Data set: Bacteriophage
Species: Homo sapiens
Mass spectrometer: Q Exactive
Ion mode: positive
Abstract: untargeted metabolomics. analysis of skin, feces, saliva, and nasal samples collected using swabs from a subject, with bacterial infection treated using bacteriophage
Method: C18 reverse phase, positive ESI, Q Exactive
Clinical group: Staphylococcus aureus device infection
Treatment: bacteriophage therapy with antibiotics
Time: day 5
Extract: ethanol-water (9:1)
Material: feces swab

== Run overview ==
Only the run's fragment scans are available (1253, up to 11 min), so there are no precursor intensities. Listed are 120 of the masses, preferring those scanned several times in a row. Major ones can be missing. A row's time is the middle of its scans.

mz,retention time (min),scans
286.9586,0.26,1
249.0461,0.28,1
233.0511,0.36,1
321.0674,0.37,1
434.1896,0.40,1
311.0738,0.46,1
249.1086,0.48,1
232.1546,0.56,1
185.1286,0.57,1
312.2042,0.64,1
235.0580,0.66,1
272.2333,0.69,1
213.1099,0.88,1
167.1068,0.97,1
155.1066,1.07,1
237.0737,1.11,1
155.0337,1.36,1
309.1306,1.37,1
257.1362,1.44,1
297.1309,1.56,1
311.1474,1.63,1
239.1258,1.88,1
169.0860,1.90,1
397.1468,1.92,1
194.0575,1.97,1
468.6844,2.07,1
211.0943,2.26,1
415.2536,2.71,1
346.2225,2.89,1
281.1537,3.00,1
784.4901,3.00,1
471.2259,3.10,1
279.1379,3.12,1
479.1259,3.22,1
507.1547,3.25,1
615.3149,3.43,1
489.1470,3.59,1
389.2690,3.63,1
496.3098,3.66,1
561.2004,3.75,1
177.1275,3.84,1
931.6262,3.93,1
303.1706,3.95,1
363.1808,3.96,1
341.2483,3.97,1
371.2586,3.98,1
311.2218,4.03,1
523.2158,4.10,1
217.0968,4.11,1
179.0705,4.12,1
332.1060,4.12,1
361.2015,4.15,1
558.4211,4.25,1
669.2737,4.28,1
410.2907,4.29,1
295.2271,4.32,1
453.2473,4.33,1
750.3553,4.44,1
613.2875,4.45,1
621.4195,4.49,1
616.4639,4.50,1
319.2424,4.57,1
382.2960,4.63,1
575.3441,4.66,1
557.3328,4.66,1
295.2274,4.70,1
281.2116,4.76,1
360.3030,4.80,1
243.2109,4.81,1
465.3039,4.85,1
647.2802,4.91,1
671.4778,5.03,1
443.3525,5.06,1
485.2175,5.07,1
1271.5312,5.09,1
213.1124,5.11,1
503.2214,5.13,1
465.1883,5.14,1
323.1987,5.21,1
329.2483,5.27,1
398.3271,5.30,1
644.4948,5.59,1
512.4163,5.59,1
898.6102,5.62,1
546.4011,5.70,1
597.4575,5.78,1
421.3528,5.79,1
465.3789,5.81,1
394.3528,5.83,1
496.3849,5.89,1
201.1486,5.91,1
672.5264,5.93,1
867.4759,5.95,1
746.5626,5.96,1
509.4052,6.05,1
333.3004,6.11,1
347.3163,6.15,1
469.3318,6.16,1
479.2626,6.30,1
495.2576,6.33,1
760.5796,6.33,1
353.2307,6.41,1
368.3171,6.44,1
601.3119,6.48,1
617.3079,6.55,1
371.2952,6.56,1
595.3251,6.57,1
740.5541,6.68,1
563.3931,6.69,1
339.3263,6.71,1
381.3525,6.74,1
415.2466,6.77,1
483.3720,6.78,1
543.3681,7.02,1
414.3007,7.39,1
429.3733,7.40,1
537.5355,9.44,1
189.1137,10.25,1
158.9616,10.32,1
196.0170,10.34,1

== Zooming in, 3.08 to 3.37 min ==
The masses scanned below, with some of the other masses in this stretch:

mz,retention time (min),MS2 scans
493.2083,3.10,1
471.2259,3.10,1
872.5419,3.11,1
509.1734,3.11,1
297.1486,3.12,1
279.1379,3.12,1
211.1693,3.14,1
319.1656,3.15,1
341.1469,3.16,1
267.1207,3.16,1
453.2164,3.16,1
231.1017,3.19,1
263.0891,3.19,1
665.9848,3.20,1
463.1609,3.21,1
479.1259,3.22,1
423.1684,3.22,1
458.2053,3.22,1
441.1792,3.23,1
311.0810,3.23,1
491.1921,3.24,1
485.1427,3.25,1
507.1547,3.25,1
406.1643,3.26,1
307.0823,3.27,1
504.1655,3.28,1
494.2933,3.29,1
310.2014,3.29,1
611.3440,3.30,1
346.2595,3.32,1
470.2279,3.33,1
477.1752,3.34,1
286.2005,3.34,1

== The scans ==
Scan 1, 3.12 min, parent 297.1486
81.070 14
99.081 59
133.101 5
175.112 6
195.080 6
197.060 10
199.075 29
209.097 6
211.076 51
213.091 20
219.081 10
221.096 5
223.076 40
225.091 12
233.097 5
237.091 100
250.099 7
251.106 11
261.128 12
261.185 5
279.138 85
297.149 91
Ion formula C19H21O3+; adduct and structure open.
Peak assignments: 81.070 C6H9+ | 99.081 C6H11O+ | 133.101 C10H13+ | 175.112 C12H15O+ | 195.080 C14H11O+ | 197.060 C13H9O2+ | 199.075 C13H11O2+ (loss of C6H10O) | 209.097 C15H13O+ (loss of C4H8O2) | 211.076 C14H11O2+ (loss of C5H10O) | 213.091 C14H13O2+ (loss of C5H8O) | 219.081 C16H11O+ | 221.096 C16H13O+ (loss of C3H8O2) | 223.076 C15H11O2+ (loss of C4H10O) | 225.091 C15H13O2+ (loss of C4H8O) | 233.097 C17H13O+ | 237.091 C16H13O2+ (loss of C3H8O) | 251.106 C17H15O2+ (loss of C2H6O) | 261.128 C19H17O+ (loss of 2 H2O) | 279.138 C19H19O2+ (loss of H2O) | 297.149 C19H21O3+ precursor

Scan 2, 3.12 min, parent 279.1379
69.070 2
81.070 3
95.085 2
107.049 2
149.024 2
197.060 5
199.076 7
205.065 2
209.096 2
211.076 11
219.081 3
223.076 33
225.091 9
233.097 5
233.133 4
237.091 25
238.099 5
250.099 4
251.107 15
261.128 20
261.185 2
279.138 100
Ion formula C19H19O2+; adduct and structure open.
Peak assignments: 69.070 C5H9+ | 81.070 C6H9+ | 95.085 C7H11+ | 107.049 C7H7O+ | 197.060 C13H9O2+ (loss of C6H10) | 199.076 C13H11O2+ (loss of C6H8) | 205.065 C15H9O+ (loss of C4H10O) | 209.096 C15H13O+ (loss of C4H6O) | 211.076 C14H11O2+ (loss of C5H8) | 219.081 C16H11O+ (loss of C3H8O) | 223.076 C15H11O2+ (loss of C4H8) | 225.091 C15H13O2+ (loss of C4H6) | 233.097 C17H13O+ (loss of C2H6O) | 233.133 C18H17+ (loss of CH2O2) | 237.091 C16H13O2+ (loss of C3H6) | 238.099 C16H14O2+• | 250.099 C17H14O2+• | 251.107 C17H15O2+ (loss of C2H4) | 261.128 C19H17O+ (loss of H2O) | 279.138 C19H19O2+ precursor

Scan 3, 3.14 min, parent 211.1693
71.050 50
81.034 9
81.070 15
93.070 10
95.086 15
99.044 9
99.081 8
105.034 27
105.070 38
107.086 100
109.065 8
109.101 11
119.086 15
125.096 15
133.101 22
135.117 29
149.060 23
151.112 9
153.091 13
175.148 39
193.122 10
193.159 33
Likely formula C13H22O2 ([M+H]+, ion C13H23O2+).
Peak assignments: 71.050 C4H7O+ | 81.034 C5H5O+ | 81.070 C6H9+ | 93.070 C7H9+ | 95.086 C7H11+ | 99.044 C5H7O2+ | 99.081 C6H11O+ | 105.070 C8H9+ | 107.086 C8H11+ | 109.065 C7H9O+ | 109.101 C8H13+ | 125.096 C8H13O+ (loss of C5H10O) | 133.101 C10H13+ | 135.117 C10H15+ (loss of C3H8O2) | 151.112 C10H15O+ (loss of C3H8O) | 153.091 C9H13O2+ (loss of C4H10) | 175.148 C13H19+ (loss of 2 H2O) | 193.159 C13H21O+ (loss of H2O)
Structure candidates for C13H22O2 [M+H]+, most likely first: 0.09 CC(=O)CCC=C(C)CCC(=O)C(C)C (in silico) | 0.07 C=C1CCC(O)C(C)(C)C1CCC(C)=O | 0.04 4-(4-hydroxy-2,6,6-trimethylcyclohexen-1-yl)butan-2-one, CC(=O)CCC1=C(C)CC(O)CC1(C)C | 0.80 none of these

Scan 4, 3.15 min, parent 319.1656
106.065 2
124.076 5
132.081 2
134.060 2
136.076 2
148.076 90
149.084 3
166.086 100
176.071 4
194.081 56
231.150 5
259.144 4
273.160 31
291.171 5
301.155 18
Likely formula C17H22N2O4 ([M+H]+, ion C17H23N2O4+).
Peak assignments: 124.076 C7H10NO+ | 148.076 C9H10NO+ | 166.086 C9H12NO2+ | 176.071 C10H10NO2+ | 194.081 C10H12NO3+ | 231.150 C14H19N2O+ (loss of C3H4O3) | 273.160 C16H21N2O2+ (loss of CH2O2) | 291.171 C16H23N2O3+ (loss of CO) | 301.155 C17H21N2O3+ (loss of H2O)

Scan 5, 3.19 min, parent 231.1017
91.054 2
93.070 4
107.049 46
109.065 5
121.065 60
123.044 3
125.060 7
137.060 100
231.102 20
Ion formula C14H15O3+; adduct and structure open. Likely class: Stilbenes.
Peak assignments: 107.049 C7H7O+ | 109.065 C7H9O+ | 121.065 C8H9O+ | 125.060 C7H9O2+ | 137.060 C8H9O2+ (loss of C6H6O) | 231.102 C14H15O3+ precursor

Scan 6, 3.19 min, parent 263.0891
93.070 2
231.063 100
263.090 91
Likely formula C12H16O5 ([M+Na]+, ion C12H16NaO5+).
Peak assignments: 231.063 C11H12NaO4+ (loss of CH4O) | 263.090 C12H16NaO5+ precursor

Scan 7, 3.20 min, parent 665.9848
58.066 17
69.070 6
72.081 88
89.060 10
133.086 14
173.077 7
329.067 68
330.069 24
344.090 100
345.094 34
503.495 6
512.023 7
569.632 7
Low-mass fragments fit 133.086 C6H13O3+, 89.060 C4H9O2+, 72.081 C4H10N+, 69.070 C5H9+, 58.066 C3H8N+.

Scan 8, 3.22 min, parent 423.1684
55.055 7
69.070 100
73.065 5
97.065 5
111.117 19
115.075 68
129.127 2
Tentative formulas, best first: C18H31O9S+, score 0.86. If C18H31O9S+: fragment formulas: 115.075 C6H11O2+, 111.117 C8H15+, 97.065 C6H9O+, 73.065 C4H9O+, 69.070 C5H9+, 55.055 C4H7+.

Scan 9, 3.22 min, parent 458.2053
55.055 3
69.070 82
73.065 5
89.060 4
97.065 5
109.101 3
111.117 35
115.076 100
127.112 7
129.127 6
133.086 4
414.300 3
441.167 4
Low-mass fragments fit 129.127 C8H17O+, 127.112 C8H15O+, 115.076 C6H11O2+, 111.117 C8H15+, 97.065 C6H9O+, 73.065 C4H9O+, 69.070 C5H9+. Tentative formulas, best first: C25H29N3NaO4+, score 0.09.

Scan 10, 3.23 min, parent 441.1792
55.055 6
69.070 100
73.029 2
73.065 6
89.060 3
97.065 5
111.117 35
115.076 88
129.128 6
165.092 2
Low-mass fragments fit 129.128 C8H17O+, 115.076 C6H11O2+, 111.117 C8H15+, 97.065 C6H9O+, 73.065 C4H9O+, 69.070 C5H9+, 55.055 C4H7+. Tentative formulas, best first: C18H33O10S+, score 0.13.

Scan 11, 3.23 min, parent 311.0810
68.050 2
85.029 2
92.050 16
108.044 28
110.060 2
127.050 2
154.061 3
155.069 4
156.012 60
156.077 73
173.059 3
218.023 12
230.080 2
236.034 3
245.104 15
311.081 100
Level 2: Sulfadimethoxine | C12H14N4O4S | [M+H]+ | COc1cc(NS(=O)(=O)c2ccc(N)cc2)nc(OC)n1 The isomer Sulfadoxine (COc1ncnc(NS(=O)(=O)c2ccc(N)cc2)c1OC) fits about as well. (Benzene and substituted derivatives).
Peak assignments: 92.050 C6H6N+ | 108.044 C6H6NO+ | 110.060 C6H8NO+ | 127.050 C5H7N2O2+ | 154.061 C6H8N3O2+ | 156.012 C6H6NO2S+ | 156.077 C6H10N3O2+ | 218.023 C6H8N3O4S+ (loss of C6H7N) | 245.104 C12H13N4O2+ (loss of H2O2S) | 311.081 C12H15N4O4S+ precursor

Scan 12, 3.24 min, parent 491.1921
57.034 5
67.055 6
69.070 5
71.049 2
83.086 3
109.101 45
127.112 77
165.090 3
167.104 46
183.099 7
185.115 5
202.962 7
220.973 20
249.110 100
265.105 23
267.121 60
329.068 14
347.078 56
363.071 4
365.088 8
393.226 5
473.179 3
Low-mass fragments fit 127.112 C8H15O+, 109.101 C8H13+, 67.055 C5H7+, 57.034 C3H5O+.

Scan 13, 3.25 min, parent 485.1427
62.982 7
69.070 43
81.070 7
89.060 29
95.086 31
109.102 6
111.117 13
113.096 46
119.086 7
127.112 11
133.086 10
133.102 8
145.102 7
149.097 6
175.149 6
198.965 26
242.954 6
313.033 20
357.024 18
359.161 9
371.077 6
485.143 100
Ion formula probably C23H26NaO10+.
Peak assignments: 69.070 C5H9+ | 81.070 C6H9+ | 89.060 C4H9O2+ | 95.086 C7H11+ | 109.102 C8H13+ | 111.117 C8H15+ | 113.096 C7H13O+ | 119.086 C9H11+ | 127.112 C8H15O+ | 133.086 C6H13O3+ | 133.102 C10H13+ | 145.102 C11H13+ | 149.097 C10H13O+ | 175.149 C13H19+ | 313.033 C14H10NaO7+ | 371.077 C19H15O8+ | 485.143 C23H26NaO10+ precursor

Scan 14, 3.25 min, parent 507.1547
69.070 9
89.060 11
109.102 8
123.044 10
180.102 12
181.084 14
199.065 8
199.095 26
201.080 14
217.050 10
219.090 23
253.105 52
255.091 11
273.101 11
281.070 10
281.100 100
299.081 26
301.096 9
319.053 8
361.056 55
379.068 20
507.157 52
Low-mass fragments fit 123.044 C7H7O2+, 109.102 C8H13+, 89.060 C4H9O2+, 69.070 C5H9+.

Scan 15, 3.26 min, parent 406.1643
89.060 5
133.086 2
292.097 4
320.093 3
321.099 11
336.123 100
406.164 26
Ion formula probably C24H24NO5+.
Peak assignments: 321.099 C19H15NO4+• | 336.123 C20H18NO4+ (loss of C4H6O) | 406.164 C24H24NO5+ precursor
Structure candidates for C24H23NO5 [M+H]+, most likely first: 0.42 COc1ccc2c(c1)c(C=C1Oc3cc(OC(=O)C(C)C)cc(C)c3C1=O)cn2C | 0.58 none of these

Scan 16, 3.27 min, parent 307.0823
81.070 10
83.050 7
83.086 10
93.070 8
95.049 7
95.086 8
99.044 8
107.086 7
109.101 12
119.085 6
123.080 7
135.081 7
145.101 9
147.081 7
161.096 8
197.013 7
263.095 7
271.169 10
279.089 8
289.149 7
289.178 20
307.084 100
Low-mass fragments fit 145.101 C11H13+, 135.081 C9H11O+, 123.080 C8H11O+, 119.085 C9H11+, 107.086 C8H11+, 99.044 C5H7O2+, 95.086 C7H11+, 95.049 C6H7O+, 93.070 C7H9+, 83.086 C6H11+, 83.050 C5H7O+, 81.070 C6H9+.

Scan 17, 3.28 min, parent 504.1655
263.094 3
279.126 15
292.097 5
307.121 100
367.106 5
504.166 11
Tentative formulas, best first: C28H26NO8+, score 0.75. If right, neutral C28H25NO8, [M+H]+.

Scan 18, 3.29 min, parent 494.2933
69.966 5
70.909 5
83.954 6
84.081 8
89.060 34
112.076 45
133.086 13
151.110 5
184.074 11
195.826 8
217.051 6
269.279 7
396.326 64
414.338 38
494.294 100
Precursor loses SO3 to 414.338. Low-mass fragments fit 133.086 C6H13O3+, 112.076 C6H10NO+, 89.060 C4H9O2+, 84.081 C5H10N+. Commonly read as 133.086 (polyethylene glycol unit), 89.060 (polyethylene glycol unit), though other structures fit.

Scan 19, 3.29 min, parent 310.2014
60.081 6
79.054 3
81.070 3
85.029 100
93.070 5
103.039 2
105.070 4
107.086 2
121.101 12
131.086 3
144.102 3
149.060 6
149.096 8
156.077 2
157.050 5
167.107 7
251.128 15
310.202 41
Fragments are those of a acylcarnitine. Mass fits CAR 10:3, C17H27NO4, as [M+H]+. Double-bond position and branching are not determined.
Peak assignments: 60.081 C3H10N+ | 85.029 C4H5O2+ | 93.070 C7H9+ | 121.101 C9H13+ | 149.060 C9H9O2+ | 149.096 C10H13O+ | 157.050 C7H9O4+ | 167.107 C10H15O2+ | 251.128 C14H19O4+ (loss of C3H9N) | 310.202 C17H28NO4+ precursor

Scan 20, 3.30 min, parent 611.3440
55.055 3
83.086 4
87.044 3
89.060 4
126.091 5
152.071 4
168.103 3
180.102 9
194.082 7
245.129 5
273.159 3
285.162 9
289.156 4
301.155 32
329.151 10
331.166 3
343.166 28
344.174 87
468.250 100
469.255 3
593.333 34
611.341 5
Likely formula C33H46N4O7 ([M+H]+, ion C33H47N4O7+). Likely class: Tetrapyrroles and derivatives.
Peak assignments: 126.091 C7H12NO+ | 152.071 C8H10NO2+ | 180.102 C10H14NO2+ | 194.082 C10H12NO3+ | 245.129 C14H17N2O2+ | 301.155 C17H21N2O3+ | 329.151 C18H21N2O4+ | 343.166 C19H23N2O4+ | 344.174 C19H24N2O4+• | 468.250 C26H34N3O5+ | 593.333 C33H45N4O6+ (loss of H2O) | 611.341 C33H47N4O7+ precursor

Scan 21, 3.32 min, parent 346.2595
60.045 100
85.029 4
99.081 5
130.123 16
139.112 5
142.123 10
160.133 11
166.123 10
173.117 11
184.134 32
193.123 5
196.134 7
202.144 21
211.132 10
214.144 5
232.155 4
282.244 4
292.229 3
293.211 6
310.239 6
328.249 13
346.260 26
Best formula C18H35NO5 as [M+H]+; not identified further.
Peak assignments: 60.045 C2H6NO+ | 99.081 C6H11O+ | 130.123 C7H16NO+ | 139.112 C9H15O+ | 142.123 C8H16NO+ | 160.133 C8H18NO2+ | 166.123 C10H16NO+ | 173.117 C9H17O3+ | 184.134 C10H18NO2+ | 202.144 C10H20NO3+ | 214.144 C11H20NO3+ | 232.155 C11H22NO4+ | 293.211 C18H29O3+ (loss of 2 H2O + NH3) | 310.239 C18H32NO3+ (loss of 2 H2O) | 328.249 C18H34NO4+ (loss of H2O) | 346.260 C18H36NO5+ precursor

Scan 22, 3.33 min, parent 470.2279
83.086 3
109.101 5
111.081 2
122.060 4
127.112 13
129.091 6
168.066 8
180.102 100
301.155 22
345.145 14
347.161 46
Low-mass fragments fit 168.066 C8H10NO3+, 129.091 C7H13O2+, 127.112 C8H15O+, 109.101 C8H13+. Tentative formulas, best first: C21H38NNaO7P+, score 0.25.

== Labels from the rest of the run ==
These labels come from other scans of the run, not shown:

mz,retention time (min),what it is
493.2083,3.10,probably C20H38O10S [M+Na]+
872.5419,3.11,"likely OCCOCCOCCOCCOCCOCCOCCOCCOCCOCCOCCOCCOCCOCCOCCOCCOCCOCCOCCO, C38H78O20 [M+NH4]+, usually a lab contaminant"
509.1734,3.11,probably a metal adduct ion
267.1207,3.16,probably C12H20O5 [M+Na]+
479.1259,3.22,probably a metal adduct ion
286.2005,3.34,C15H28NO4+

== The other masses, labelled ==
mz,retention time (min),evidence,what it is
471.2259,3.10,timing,probably [M+H]+ of the molecule that gives 493.2083 (C20H38O10S)
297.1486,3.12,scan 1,C19H21O3+
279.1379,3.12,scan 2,C19H19O2+
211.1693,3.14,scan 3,probably C13H22O2 [M+H]+
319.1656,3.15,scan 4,probably C17H22N2O4 [M+H]+
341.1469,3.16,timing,probably [M+Na]+ of the molecule that gives 319.1656 (C17H22N2O4)
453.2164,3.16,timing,probably [M+H-H2O]+ of the molecule that gives 493.2083 (C20H38O10S)
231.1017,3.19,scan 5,C14H15O3+
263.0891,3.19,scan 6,probably C12H16O5 [M+Na]+
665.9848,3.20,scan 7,not assigned
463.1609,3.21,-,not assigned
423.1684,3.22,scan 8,not assigned
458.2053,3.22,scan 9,not assigned
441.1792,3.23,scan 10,not assigned
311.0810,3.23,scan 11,"putatively Sulfadimethoxine or an isomer, C12H14N4O4S [M+H]+, often an added standard"
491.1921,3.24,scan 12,not assigned
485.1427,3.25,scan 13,tentatively C23H26NaO10+
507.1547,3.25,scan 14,not assigned
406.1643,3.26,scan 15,tentatively C24H24NO5+
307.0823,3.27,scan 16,not assigned
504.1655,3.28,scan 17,not assigned
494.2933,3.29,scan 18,not assigned
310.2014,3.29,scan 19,"CAR 10:3, C17H27NO4 [M+H]+"
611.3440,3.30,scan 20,probably C33H46N4O7 [M+H]+
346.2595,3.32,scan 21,probably C18H35NO5 [M+H]+
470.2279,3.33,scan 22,not assigned
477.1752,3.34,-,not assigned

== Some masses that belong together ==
- At 3.10 min, 3 masses probably come from one molecule, C20H38O10S: 493.2083 [M+Na]+, 471.2259 [M+H]+ and 453.2164 [M+H-H2O]+.
- At 3.15 min, 2 masses probably come from one molecule, C17H22N2O4: 319.1656 [M+H]+ and 341.1469 [M+Na]+.